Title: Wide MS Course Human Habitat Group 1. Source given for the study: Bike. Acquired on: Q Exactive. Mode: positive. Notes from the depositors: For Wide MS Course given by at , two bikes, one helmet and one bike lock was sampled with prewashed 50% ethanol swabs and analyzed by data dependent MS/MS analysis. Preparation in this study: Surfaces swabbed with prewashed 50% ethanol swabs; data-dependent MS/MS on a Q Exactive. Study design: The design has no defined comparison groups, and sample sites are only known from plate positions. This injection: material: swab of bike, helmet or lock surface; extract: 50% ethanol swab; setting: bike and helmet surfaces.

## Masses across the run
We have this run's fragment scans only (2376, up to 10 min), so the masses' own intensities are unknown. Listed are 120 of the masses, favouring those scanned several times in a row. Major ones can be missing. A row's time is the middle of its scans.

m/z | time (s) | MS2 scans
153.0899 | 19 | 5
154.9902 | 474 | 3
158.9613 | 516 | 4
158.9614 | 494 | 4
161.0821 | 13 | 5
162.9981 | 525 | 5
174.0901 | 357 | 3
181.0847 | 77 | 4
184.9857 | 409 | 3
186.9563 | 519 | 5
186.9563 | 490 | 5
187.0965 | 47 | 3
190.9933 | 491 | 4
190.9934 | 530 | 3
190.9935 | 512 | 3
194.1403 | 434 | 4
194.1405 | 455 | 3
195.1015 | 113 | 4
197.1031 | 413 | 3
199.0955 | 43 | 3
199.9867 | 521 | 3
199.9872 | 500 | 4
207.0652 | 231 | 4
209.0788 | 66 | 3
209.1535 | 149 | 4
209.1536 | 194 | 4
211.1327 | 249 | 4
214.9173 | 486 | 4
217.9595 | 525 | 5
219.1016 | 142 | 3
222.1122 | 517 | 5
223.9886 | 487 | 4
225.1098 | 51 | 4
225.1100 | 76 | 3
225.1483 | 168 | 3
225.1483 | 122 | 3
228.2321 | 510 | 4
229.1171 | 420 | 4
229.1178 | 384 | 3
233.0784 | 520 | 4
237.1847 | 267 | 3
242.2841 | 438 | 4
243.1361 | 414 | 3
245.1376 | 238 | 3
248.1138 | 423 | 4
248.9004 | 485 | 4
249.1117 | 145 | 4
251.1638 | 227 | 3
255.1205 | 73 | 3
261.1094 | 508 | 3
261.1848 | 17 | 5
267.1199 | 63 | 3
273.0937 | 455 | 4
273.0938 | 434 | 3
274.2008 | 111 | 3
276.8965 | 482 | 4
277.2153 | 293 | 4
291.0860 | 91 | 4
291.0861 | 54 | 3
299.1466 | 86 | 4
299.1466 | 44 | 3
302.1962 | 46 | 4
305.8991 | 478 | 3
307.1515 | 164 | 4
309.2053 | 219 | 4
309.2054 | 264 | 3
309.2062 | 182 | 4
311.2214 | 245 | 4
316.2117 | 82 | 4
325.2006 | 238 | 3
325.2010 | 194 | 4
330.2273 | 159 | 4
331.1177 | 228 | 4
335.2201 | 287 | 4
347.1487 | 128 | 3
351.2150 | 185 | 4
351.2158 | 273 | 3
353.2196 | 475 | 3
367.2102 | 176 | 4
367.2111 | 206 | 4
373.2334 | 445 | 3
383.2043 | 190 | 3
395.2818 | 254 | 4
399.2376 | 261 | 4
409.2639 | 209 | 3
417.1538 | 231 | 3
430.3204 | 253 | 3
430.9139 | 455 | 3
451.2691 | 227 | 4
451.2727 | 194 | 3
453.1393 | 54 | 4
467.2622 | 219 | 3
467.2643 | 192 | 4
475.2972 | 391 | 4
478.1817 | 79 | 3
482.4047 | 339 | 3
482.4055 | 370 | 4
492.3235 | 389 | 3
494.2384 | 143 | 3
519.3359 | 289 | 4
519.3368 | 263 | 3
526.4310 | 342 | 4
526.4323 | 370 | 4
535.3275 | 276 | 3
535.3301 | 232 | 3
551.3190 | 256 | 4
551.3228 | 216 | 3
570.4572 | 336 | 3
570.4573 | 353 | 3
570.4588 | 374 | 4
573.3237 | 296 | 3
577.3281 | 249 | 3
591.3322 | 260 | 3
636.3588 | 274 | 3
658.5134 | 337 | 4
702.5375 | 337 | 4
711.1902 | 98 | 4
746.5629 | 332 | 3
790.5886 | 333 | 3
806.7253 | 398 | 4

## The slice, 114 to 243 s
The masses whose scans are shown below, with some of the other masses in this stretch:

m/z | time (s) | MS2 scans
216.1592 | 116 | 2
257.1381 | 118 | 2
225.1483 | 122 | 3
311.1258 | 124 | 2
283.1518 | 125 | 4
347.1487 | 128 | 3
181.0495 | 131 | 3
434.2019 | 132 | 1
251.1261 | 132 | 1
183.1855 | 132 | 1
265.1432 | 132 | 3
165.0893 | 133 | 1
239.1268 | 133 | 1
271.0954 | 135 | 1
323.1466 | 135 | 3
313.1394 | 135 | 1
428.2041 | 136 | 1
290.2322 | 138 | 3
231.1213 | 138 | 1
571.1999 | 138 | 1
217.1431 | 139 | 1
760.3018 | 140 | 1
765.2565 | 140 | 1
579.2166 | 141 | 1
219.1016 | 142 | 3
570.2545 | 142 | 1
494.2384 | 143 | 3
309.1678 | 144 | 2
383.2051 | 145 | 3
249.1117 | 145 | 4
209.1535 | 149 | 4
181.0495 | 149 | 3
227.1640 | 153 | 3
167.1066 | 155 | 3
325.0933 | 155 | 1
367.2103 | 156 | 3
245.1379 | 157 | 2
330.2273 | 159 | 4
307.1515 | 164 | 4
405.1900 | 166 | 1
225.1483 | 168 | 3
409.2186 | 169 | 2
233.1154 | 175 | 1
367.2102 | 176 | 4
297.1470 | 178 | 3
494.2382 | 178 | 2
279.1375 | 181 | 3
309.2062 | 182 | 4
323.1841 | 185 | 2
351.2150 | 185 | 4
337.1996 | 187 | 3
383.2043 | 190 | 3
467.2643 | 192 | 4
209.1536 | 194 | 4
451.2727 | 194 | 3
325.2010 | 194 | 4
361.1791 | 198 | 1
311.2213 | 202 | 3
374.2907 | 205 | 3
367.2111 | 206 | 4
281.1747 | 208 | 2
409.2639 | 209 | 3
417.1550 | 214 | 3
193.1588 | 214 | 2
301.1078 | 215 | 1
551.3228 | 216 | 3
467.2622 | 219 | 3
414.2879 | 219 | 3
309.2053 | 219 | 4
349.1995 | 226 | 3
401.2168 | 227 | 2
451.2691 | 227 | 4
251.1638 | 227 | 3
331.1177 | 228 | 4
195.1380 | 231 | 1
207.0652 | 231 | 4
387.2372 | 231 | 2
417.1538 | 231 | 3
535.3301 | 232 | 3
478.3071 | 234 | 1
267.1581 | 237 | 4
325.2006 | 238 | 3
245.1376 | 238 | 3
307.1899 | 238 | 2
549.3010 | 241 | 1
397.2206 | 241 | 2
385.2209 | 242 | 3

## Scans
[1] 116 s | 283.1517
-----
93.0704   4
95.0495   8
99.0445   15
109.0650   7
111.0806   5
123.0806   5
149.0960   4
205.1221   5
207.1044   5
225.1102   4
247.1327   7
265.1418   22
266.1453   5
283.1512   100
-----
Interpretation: C13H24NaO5+; most likely C13H24O5 as [M+Na]+. No structure assigned. This scan alone may not settle the call.
Fragment ions:
- 283.1512 = C13H24NaO5+ (precursor)
- 265.1418 = C13H22NaO4+ (loss of H2O)
- 225.1102 = C10H18NaO4+ (loss of C3H6O)
- 205.1221 = C13H17O2+
- 111.0806 = C7H11O+ (loss of C6H13NaO4)
- 109.0650 = C7H9O+
- 99.0445 = C5H7O2+ (loss of C8H17NaO3)
- 95.0495 = C6H7O+
- 93.0704 = C7H9+

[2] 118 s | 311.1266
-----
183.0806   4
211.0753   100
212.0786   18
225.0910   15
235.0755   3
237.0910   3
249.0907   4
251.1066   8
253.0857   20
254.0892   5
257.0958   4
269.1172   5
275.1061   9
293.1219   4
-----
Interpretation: Ranked ion formulas (unconfirmed): C11H23N2O6S+, score 0.65; C19H19O4+, score 0.31. The first would be C11H22N2O6S as [M+H]+. Under C11H23N2O6S+: fragments: 275.1061 C11H19N2O4S+, 269.1172 C9H21N2O5S+, 253.0857 C8H17N2O5S+, 251.1066 C9H19N2O4S+, 249.0907 C9H17N2O4S+, 225.0910 C7H17N2O4S+, 211.0753 C6H15N2O4S+.

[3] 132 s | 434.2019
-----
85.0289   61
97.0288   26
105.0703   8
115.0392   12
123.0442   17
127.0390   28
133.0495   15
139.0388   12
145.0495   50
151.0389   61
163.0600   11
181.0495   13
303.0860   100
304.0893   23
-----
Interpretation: [M+NH4]+ of C19H28O10; a weak lead is OCC1OC(OC2C(O)COC(OCCc3ccccc3)C2O)C(O)C(O)C1O or something close to it. Class: Organooxygen compounds.
Fragment ions:
- 303.0860 = C16H15O6+
- 181.0495 = C9H9O4+
- 163.0600 = C6H11O5+
- 151.0389 = C8H7O3+
- 145.0495 = C6H9O4+
- 139.0388 = C7H7O3+
- 133.0495 = C5H9O4+
- 127.0390 = C6H7O3+
- 123.0442 = C7H7O2+
- 115.0392 = C5H7O3+
- 105.0703 = C8H9+
- 97.0288 = C5H5O2+
- 85.0289 = C4H5O2+

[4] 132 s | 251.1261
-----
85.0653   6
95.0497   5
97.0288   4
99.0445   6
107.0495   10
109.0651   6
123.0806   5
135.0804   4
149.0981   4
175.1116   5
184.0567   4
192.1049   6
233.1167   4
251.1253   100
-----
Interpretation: C12H20NaO4+; most likely C12H20O4 as [M+Na]+. No structure assigned.
Fragment ions:
- 251.1253 = C12H20NaO4+ (precursor)
- 175.1116 = C12H15O+
- 109.0651 = C7H9O+ (loss of C5H11NaO3)
- 107.0495 = C7H7O+
- 99.0445 = C5H7O2+ (loss of C7H13NaO2)
- 97.0288 = C5H5O2+ (loss of C7H15NaO2)
- 95.0497 = C6H7O+ (loss of C6H13NaO3)
- 85.0653 = C5H9O+ (loss of C7H11NaO3)

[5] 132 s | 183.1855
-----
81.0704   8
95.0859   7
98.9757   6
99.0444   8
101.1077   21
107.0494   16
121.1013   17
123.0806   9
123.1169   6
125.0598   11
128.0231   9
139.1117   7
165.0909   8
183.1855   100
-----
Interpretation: C11H23N2+; most likely C11H22N2 as [M+H]+. No structure assigned.

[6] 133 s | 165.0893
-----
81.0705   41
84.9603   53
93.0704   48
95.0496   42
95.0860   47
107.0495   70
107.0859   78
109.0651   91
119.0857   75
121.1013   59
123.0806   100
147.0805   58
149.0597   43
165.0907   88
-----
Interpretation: Small ions: 119.0857 C9H11+, 109.0651 C7H9O+, 107.0495 C7H7O+, 95.0860 C7H11+, 95.0496 C6H7O+, 93.0704 C7H9+, 81.0705 C6H9+.

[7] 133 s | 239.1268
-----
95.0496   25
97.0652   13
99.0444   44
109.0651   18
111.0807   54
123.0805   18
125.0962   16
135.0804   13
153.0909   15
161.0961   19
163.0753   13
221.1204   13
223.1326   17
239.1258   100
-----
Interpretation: Ranked ion formulas (unconfirmed): C13H19O4+, score 0.67. Under C13H19O4+: fragments: 163.0753 C10H11O2+, 161.0961 C11H13O+, 111.0807 C7H11O+, 109.0651 C7H9O+, 99.0444 C5H7O2+, 97.0652 C6H9O+, 95.0496 C6H7O+. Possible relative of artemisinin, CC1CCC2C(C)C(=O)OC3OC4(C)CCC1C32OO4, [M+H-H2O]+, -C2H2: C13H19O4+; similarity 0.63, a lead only.

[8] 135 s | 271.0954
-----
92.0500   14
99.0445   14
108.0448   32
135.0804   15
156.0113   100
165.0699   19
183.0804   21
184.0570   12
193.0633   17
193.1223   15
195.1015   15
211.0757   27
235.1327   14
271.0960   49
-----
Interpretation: Mass differences fit C2H4O2 to 211.0757. Small ions: 108.0448 C6H6NO+, 99.0445 C5H7O2+, 92.0500 C6H6N+.

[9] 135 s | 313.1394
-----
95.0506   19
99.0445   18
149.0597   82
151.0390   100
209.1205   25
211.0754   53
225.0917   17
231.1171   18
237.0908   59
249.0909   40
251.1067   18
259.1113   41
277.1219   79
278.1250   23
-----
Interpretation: Small ions: 99.0445 C5H7O2+.

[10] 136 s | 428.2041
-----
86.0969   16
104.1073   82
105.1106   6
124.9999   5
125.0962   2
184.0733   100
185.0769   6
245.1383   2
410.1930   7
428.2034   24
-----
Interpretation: Likely the lipid LPC 9:1;O2 (C17H34NO9P, [M+H]+).
Fragment ions:
- 428.2034 = C17H35NO9P+ (precursor)
- 410.1930 = C17H33NO8P+ (loss of H2O)
- 184.0733 = C5H15NO4P+
- 124.9999 = C2H6O4P+
- 104.1073 = C5H14NO+
- 86.0969 = C5H12N+

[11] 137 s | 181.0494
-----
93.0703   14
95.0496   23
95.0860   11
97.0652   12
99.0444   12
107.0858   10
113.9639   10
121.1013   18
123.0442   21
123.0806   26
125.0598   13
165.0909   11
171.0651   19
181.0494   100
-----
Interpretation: The ion is C9H9O4+.

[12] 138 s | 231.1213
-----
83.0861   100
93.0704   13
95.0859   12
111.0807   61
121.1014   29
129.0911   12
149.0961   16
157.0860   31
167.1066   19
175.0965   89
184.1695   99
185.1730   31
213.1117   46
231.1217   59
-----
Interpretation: C11H19O5+; most likely C11H18O5 as [M+H]+. No structure assigned.
Chance of each structure for C11H18O5 [M+H]+:
- 8-(oxiran-2-ylmethoxy)-8-oxooctanoic acid, O=C(O)CCCCCCC(=O)OCC1CO1, p=0.23
- not listed, p=0.77
Fragment ions:
- 231.1217 = C11H19O5+ (precursor)
- 213.1117 = C11H17O4+ (loss of H2O)
- 175.0965 = C8H15O4+ (loss of C3H4O)
- 167.1066 = C10H15O2+ (loss of CH2O2 + H2O)
- 157.0860 = C8H13O3+ (loss of C3H6O2)
- 129.0911 = C7H13O2+ (loss of C4H6O3)
- 111.0807 = C7H11O+ (loss of C4H8O4)
- 95.0859 = C7H11+ (loss of C4H8O5)
- 93.0704 = C7H9+ (loss of C4H10O5)
- 83.0861 = C6H11+ (loss of C5H8O5)

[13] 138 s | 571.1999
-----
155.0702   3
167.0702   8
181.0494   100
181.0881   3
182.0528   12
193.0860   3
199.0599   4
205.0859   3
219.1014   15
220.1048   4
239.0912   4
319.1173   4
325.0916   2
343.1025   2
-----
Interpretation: C26H35O14+; most likely C26H34O14 as [M+H]+. No structure assigned.
Fragment ions:
- 319.1173 = C17H19O6+
- 219.1014 = C13H15O3+
- 181.0494 = C9H9O4+
- 167.0702 = C9H11O3+

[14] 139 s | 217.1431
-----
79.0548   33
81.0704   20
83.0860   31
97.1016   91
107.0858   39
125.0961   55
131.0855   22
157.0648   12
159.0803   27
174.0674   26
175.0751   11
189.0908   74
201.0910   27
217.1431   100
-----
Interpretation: C11H21O4+; most likely C11H20O4 as [M+H]+. No structure assigned.
Fragment ions:
- 217.1431 = C11H21O4+ (precursor)
- 131.0855 = C10H11+
- 107.0858 = C8H11+
- 97.1016 = C7H13+ (loss of C4H8O4)
- 83.0860 = C6H11+ (loss of C5H10O4)
- 81.0704 = C6H9+ (loss of C5H12O4)
- 79.0548 = C6H7+

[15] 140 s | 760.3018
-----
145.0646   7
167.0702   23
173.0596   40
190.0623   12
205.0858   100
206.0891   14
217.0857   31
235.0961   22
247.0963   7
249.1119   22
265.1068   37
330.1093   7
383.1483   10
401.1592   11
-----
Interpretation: [M+NH4]+, C34H46O18, COc1cc(C2OCC3C(c4cc(OC)c(OC5OC(CO)C(O)C(O)C5O)c(OC)c4)OCC23)cc(OC)c1OC1OC(CO)C(O)C(O)C1O, Eleutheroside E [level 2] A positional isomer or stereoisomer could give the same spectrum. Compound class: Lignans, neolignans and related compounds / Lignan glycosides.
Fragment ions:
- 401.1592 = C22H25O7+
- 383.1483 = C22H23O6+
- 265.1068 = C14H17O5+
- 247.0963 = C14H15O4+
- 235.0961 = C13H15O4+
- 217.0857 = C13H13O3+
- 205.0858 = C12H13O3+
- 190.0623 = C11H10O3+•
- 173.0596 = C11H9O2+
- 167.0702 = C9H11O3+
- 145.0646 = C10H9O+

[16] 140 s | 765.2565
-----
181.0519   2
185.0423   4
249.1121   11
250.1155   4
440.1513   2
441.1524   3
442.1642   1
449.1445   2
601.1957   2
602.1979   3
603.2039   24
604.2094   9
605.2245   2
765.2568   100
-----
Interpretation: Elutes with scan 15, and the two masses fit one molecule, C34H46O18, as [M+NH4]+ there and [M+Na]+ here. Likely Eleutheroside E, COc1cc(C2OCC3C(c4cc(OC)c(OC5OC(CO)C(O)C(O)C5O)c(OC)c4)OCC23)cc(OC)c1OC1OC(CO)C(O)C(O)C1O or a close isomer (C34H46O18, [M+Na]+). Class: Lignan glycosides.
Fragment ions:
- 765.2568 = C34H46NaO18+ (precursor)
- 603.2039 = C28H36NaO13+ (loss of C6H10O5)
- 602.1979 = C28H35NaO13+•
- 449.1445 = C22H25O10+
- 441.1524 = C22H26NaO8+
- 249.1121 = C14H17O4+
- 185.0423 = C6H10NaO5+

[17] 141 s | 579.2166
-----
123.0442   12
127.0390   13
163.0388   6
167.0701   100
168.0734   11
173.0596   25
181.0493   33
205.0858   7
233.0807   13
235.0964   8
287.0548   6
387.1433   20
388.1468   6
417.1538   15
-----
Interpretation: Small ions: 127.0390 C6H7O3+, 123.0442 C7H7O2+.

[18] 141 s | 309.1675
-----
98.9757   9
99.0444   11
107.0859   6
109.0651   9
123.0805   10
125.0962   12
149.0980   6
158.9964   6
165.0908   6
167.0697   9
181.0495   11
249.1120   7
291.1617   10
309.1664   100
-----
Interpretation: Ion formula probably C15H26NaO5+. This ion alone may not settle the call.
Fragment ions:
- 309.1664 = C15H26NaO5+ (precursor)
- 167.0697 = C9H11O3+
- 165.0908 = C10H13O2+
- 109.0651 = C7H9O+
- 107.0859 = C8H11+
- 99.0444 = C5H7O2+

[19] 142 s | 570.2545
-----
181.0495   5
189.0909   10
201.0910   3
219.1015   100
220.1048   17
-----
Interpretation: [M+NH4]+ of C27H36O12; a weak lead is 5'-Methoxyisolariciresinol 3alpha-O-beta-glucopyranoside, COc1cc2c(cc1O)C(c1cc(OC)c(O)c(OC)c1)C(COC1OC(CO)C(O)C(O)C1O)C(CO)C2 or something close to it. Class: Lignan glycosides.
Chance of each structure for C27H36O12 [M+NH4]+:
- 5'-Methoxyisolariciresinol 3alpha-O-beta-glucopyranoside, COc1cc2c(cc1O)C(c1cc(OC)c(O)c(OC)c1)C(COC1OC(CO)C(O)C(O)C1O)C(CO)C2, p=0.18
- Lyoniside, COc1cc(C2c3c(cc(OC)c(O)c3OC)CC(CO)C2COC2OCC(O)C(O)C2O)cc(OC)c1O, p=0.13
- not listed, p=0.69
Fragment ions:
- 219.1015 = C13H15O3+
- 189.0909 = C12H13O2+
- 181.0495 = C9H9O4+

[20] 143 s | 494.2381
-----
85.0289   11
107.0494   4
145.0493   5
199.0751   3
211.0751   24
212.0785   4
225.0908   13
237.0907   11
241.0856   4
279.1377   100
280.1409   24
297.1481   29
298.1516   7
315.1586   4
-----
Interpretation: C25H36NO9+; most likely C25H32O9 as [M+NH4]+. No structure assigned.

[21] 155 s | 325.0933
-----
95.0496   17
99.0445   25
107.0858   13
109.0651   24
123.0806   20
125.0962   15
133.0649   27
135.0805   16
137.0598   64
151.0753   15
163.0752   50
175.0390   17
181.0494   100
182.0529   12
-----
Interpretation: Ion formula probably C15H17O8+. This ion alone may not settle the call.
Fragment ions:
- 181.0494 = C9H9O4+ (loss of C6H8O4)
- 175.0390 = C10H7O3+ (loss of C5H10O5)
- 163.0752 = C10H11O2+ (loss of C5H6O6)
- 151.0753 = C9H11O2+ (loss of C6H6O6)
- 137.0598 = C8H9O2+ (loss of C7H8O6)
- 133.0649 = C9H9O+ (loss of C6H8O7)
- 109.0651 = C7H9O+
- 107.0858 = C8H11+
- 99.0445 = C5H7O2+
- 95.0496 = C6H7O+

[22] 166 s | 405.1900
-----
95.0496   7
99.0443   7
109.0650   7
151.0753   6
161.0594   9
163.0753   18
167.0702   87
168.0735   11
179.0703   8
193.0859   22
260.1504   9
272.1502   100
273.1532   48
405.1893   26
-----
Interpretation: Ion formula probably C22H29O7+. Some main peaks are unassigned, so the spectrum may be mixed.

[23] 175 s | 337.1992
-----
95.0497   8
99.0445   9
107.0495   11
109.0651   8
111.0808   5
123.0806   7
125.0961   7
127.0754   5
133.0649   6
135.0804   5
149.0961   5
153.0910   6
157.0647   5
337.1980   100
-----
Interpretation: Small ions: 127.0754 C7H11O2+, 111.0808 C7H11O+, 109.0651 C7H9O+, 107.0495 C7H7O+, 99.0445 C5H7O2+, 95.0497 C6H7O+.

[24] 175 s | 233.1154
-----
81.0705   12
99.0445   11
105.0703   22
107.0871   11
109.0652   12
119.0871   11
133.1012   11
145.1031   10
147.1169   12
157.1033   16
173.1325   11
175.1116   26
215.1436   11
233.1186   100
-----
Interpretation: Small ions: 173.1325 C13H17+, 147.1169 C11H15+, 109.0652 C7H9O+, 105.0703 C8H9+, 99.0445 C5H7O2+, 81.0705 C6H9+.

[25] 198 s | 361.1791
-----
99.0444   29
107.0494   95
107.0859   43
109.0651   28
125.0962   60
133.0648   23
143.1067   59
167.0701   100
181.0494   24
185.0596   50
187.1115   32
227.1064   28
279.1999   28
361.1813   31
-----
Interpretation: Ranked ion formulas (unconfirmed): C24H25O3+, score 0.66; C16H29N2O5S+, score 0.29. Under C24H25O3+: peaks explained: 227.1064 C15H15O2+, 187.1115 C13H15O+, 185.0596 C12H9O2+, 167.0701 C9H11O3+, 143.1067 C8H15O2+, 133.0648 C9H9O+, 109.0651 C7H9O+, 107.0859 C8H11+, 107.0494 C7H7O+, 99.0444 C5H7O2+.

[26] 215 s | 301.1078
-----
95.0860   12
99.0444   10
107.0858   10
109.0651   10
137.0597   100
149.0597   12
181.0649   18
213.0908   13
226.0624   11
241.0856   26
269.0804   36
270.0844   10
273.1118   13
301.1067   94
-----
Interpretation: Ion formula probably C17H17O5+.
Chance of each structure for C17H16O5 [M+H]+:
- 2,3-bis(4-hydroxy-3-methoxyphenyl)prop-2-enal, COc1cc(C=C(C=O)c2ccc(O)c(OC)c2)ccc1O, p=0.08
- COc1cc(C=Cc2cc(C=O)c(O)c(OC)c2)ccc1O, p=0.04
- not listed, p=0.88
Fragment ions:
- 301.1067 = C17H17O5+ (precursor)
- 273.1118 = C16H17O4+ (loss of CO)
- 269.0804 = C16H13O4+ (loss of CH4O)
- 241.0856 = C15H13O3+ (loss of C2H4O2)
- 226.0624 = C14H10O3+•
- 213.0908 = C14H13O2+ (loss of C3H4O3)
- 181.0649 = C13H9O+ (loss of C4H8O4)
- 149.0597 = C9H9O2+ (loss of C8H8O3)
- 137.0597 = C8H9O2+ (loss of C9H8O3)
- 109.0651 = C7H9O+ (loss of C10H8O4)
- 107.0858 = C8H11+ (loss of C9H6O5)
- 99.0444 = C5H7O2+
- 95.0860 = C7H11+

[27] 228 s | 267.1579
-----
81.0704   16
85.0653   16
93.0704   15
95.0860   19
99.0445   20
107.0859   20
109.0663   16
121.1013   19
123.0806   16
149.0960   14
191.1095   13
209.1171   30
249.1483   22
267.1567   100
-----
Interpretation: Mass differences fit H2O to 249.1483. Ranked ion formulas (unconfirmed): C15H23O4+, score 0.81. Under C15H23O4+: fragments: 249.1483 C15H21O3+, 209.1171 C12H17O3+, 107.0859 C8H11+, 99.0445 C5H7O2+, 95.0860 C7H11+, 93.0704 C7H9+, 85.0653 C5H9O+, 81.0704 C6H9+.

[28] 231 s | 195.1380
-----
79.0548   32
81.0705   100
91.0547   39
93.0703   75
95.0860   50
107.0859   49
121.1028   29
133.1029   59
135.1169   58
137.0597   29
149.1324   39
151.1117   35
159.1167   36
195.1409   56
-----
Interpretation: Mass differences fit 2 H2O to 159.1167, CH2O2 to 149.1324, C2H4O2 to 135.1169. Small ions: 151.1117 C10H15O+, 149.1324 C11H17+, 135.1169 C10H15+, 107.0859 C8H11+, 95.0860 C7H11+, 93.0703 C7H9+, 91.0547 C7H7+, 81.0705 C6H9+, 79.0548 C6H7+.

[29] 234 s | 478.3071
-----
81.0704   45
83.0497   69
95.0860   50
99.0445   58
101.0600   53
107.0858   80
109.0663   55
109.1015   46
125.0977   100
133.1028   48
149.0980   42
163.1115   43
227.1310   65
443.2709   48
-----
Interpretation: Mass differences fit H2O + NH3 to 443.2709. Small ions: 109.1015 C8H13+, 107.0858 C8H11+, 101.0600 C5H9O2+, 99.0445 C5H7O2+, 95.0860 C7H11+, 83.0497 C5H7O+, 81.0704 C6H9+.

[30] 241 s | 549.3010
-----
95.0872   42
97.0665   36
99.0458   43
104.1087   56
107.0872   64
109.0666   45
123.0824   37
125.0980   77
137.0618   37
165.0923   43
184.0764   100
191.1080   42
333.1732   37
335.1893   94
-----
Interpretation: Unknown.

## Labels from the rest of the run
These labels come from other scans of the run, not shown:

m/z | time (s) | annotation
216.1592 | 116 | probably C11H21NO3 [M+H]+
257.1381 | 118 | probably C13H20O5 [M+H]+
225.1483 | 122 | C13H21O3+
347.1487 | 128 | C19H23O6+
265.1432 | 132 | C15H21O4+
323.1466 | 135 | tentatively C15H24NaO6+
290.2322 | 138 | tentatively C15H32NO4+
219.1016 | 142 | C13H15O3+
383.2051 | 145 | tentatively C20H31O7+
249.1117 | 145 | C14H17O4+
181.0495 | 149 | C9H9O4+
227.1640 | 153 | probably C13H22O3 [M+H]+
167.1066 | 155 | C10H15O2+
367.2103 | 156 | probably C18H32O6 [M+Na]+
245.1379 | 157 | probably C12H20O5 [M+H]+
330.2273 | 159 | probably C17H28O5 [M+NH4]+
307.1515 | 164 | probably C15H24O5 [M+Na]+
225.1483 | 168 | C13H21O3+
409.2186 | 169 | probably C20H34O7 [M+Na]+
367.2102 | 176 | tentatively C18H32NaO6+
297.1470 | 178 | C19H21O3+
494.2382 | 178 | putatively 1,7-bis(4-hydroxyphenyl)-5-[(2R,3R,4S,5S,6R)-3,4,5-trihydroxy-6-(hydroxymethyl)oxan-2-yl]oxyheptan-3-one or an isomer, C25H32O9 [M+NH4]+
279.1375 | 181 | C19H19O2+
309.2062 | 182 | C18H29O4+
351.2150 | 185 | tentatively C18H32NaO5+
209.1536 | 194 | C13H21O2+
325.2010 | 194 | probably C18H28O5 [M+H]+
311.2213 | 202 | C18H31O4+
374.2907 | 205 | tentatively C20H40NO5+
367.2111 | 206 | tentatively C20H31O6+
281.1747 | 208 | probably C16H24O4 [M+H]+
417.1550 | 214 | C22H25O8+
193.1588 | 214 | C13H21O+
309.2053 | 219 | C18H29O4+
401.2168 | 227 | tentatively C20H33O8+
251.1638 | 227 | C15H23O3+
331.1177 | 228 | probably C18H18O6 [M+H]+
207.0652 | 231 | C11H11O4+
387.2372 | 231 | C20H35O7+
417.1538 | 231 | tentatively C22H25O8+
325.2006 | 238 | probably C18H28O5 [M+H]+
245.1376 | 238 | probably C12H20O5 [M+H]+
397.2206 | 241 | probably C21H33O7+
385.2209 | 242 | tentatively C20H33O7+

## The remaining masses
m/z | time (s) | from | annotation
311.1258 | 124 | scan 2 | unassigned
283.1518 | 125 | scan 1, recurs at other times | probably C13H24O5 [M+Na]+ (perhaps background, or a peak's tail)
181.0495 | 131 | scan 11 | probably C9H9O4+
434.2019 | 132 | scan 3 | tentatively OCC1OC(OC2C(O)COC(OCCc3ccccc3)C2O)C(O)C(O)C1O or an isomer, C19H28O10 [M+NH4]+
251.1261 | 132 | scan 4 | probably C12H20O4 [M+Na]+
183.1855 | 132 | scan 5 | probably C11H22N2 [M+H]+
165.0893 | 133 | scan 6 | unassigned
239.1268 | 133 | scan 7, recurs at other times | unassigned (perhaps background, or a peak's tail)
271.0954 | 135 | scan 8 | unassigned
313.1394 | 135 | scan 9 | unassigned
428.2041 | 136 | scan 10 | likely LPC 9:1;O2, C17H34NO9P [M+H]+
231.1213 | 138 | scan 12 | probably C11H18O5 [M+H]+
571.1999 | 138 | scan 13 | probably C26H34O14 [M+H]+
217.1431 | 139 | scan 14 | probably C11H20O4 [M+H]+
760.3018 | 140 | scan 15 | putatively Eleutheroside E or an isomer, C34H46O18 [M+NH4]+
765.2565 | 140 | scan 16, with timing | probably [M+Na]+ of the molecule that gives 760.3018 (putatively Eleutheroside E or an isomer)
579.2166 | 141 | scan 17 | unassigned
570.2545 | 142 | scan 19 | tentatively 5'-Methoxyisolariciresinol 3alpha-O-beta-glucopyranoside or an isomer, C27H36O12 [M+NH4]+
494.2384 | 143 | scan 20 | probably C25H32O9 [M+NH4]+
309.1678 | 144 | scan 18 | tentatively C15H26NaO5+
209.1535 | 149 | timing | probably [M+H-H2O]+ of the molecule that gives 227.1640 (C13H22O3)
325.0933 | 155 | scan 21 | tentatively C15H17O8+
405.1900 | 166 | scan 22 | tentatively C22H29O7+ (the spectrum may be mixed)
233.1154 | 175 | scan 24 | unassigned
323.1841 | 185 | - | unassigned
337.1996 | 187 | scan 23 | unassigned
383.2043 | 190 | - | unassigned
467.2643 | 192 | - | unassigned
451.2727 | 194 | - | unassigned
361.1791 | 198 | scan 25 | unassigned
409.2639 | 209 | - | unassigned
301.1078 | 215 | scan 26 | tentatively C17H17O5+
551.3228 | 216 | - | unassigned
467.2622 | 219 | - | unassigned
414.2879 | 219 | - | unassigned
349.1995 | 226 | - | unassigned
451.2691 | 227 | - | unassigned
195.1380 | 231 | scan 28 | unassigned
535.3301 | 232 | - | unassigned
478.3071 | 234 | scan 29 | unassigned
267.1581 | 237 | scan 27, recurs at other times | unassigned (perhaps background, or a peak's tail)
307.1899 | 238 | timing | probably [M+H-H2O]+ of the molecule that gives 325.2006 (C18H28O5)
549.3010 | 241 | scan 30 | unassigned

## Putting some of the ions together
- At 140 s, 2 masses probably come from one molecule, putatively Eleutheroside E or an isomer (C34H46O18): 760.3018 [M+NH4]+ and 765.2565 [M+Na]+.
- At 153 s, 2 masses probably come from one molecule, C13H22O3: 227.1640 [M+H]+ and 209.1535 [M+H-H2O]+.
- At 238 s, 2 masses probably come from one molecule, C18H28O5: 325.2006 [M+H]+ and 307.1899 [M+H-H2O]+.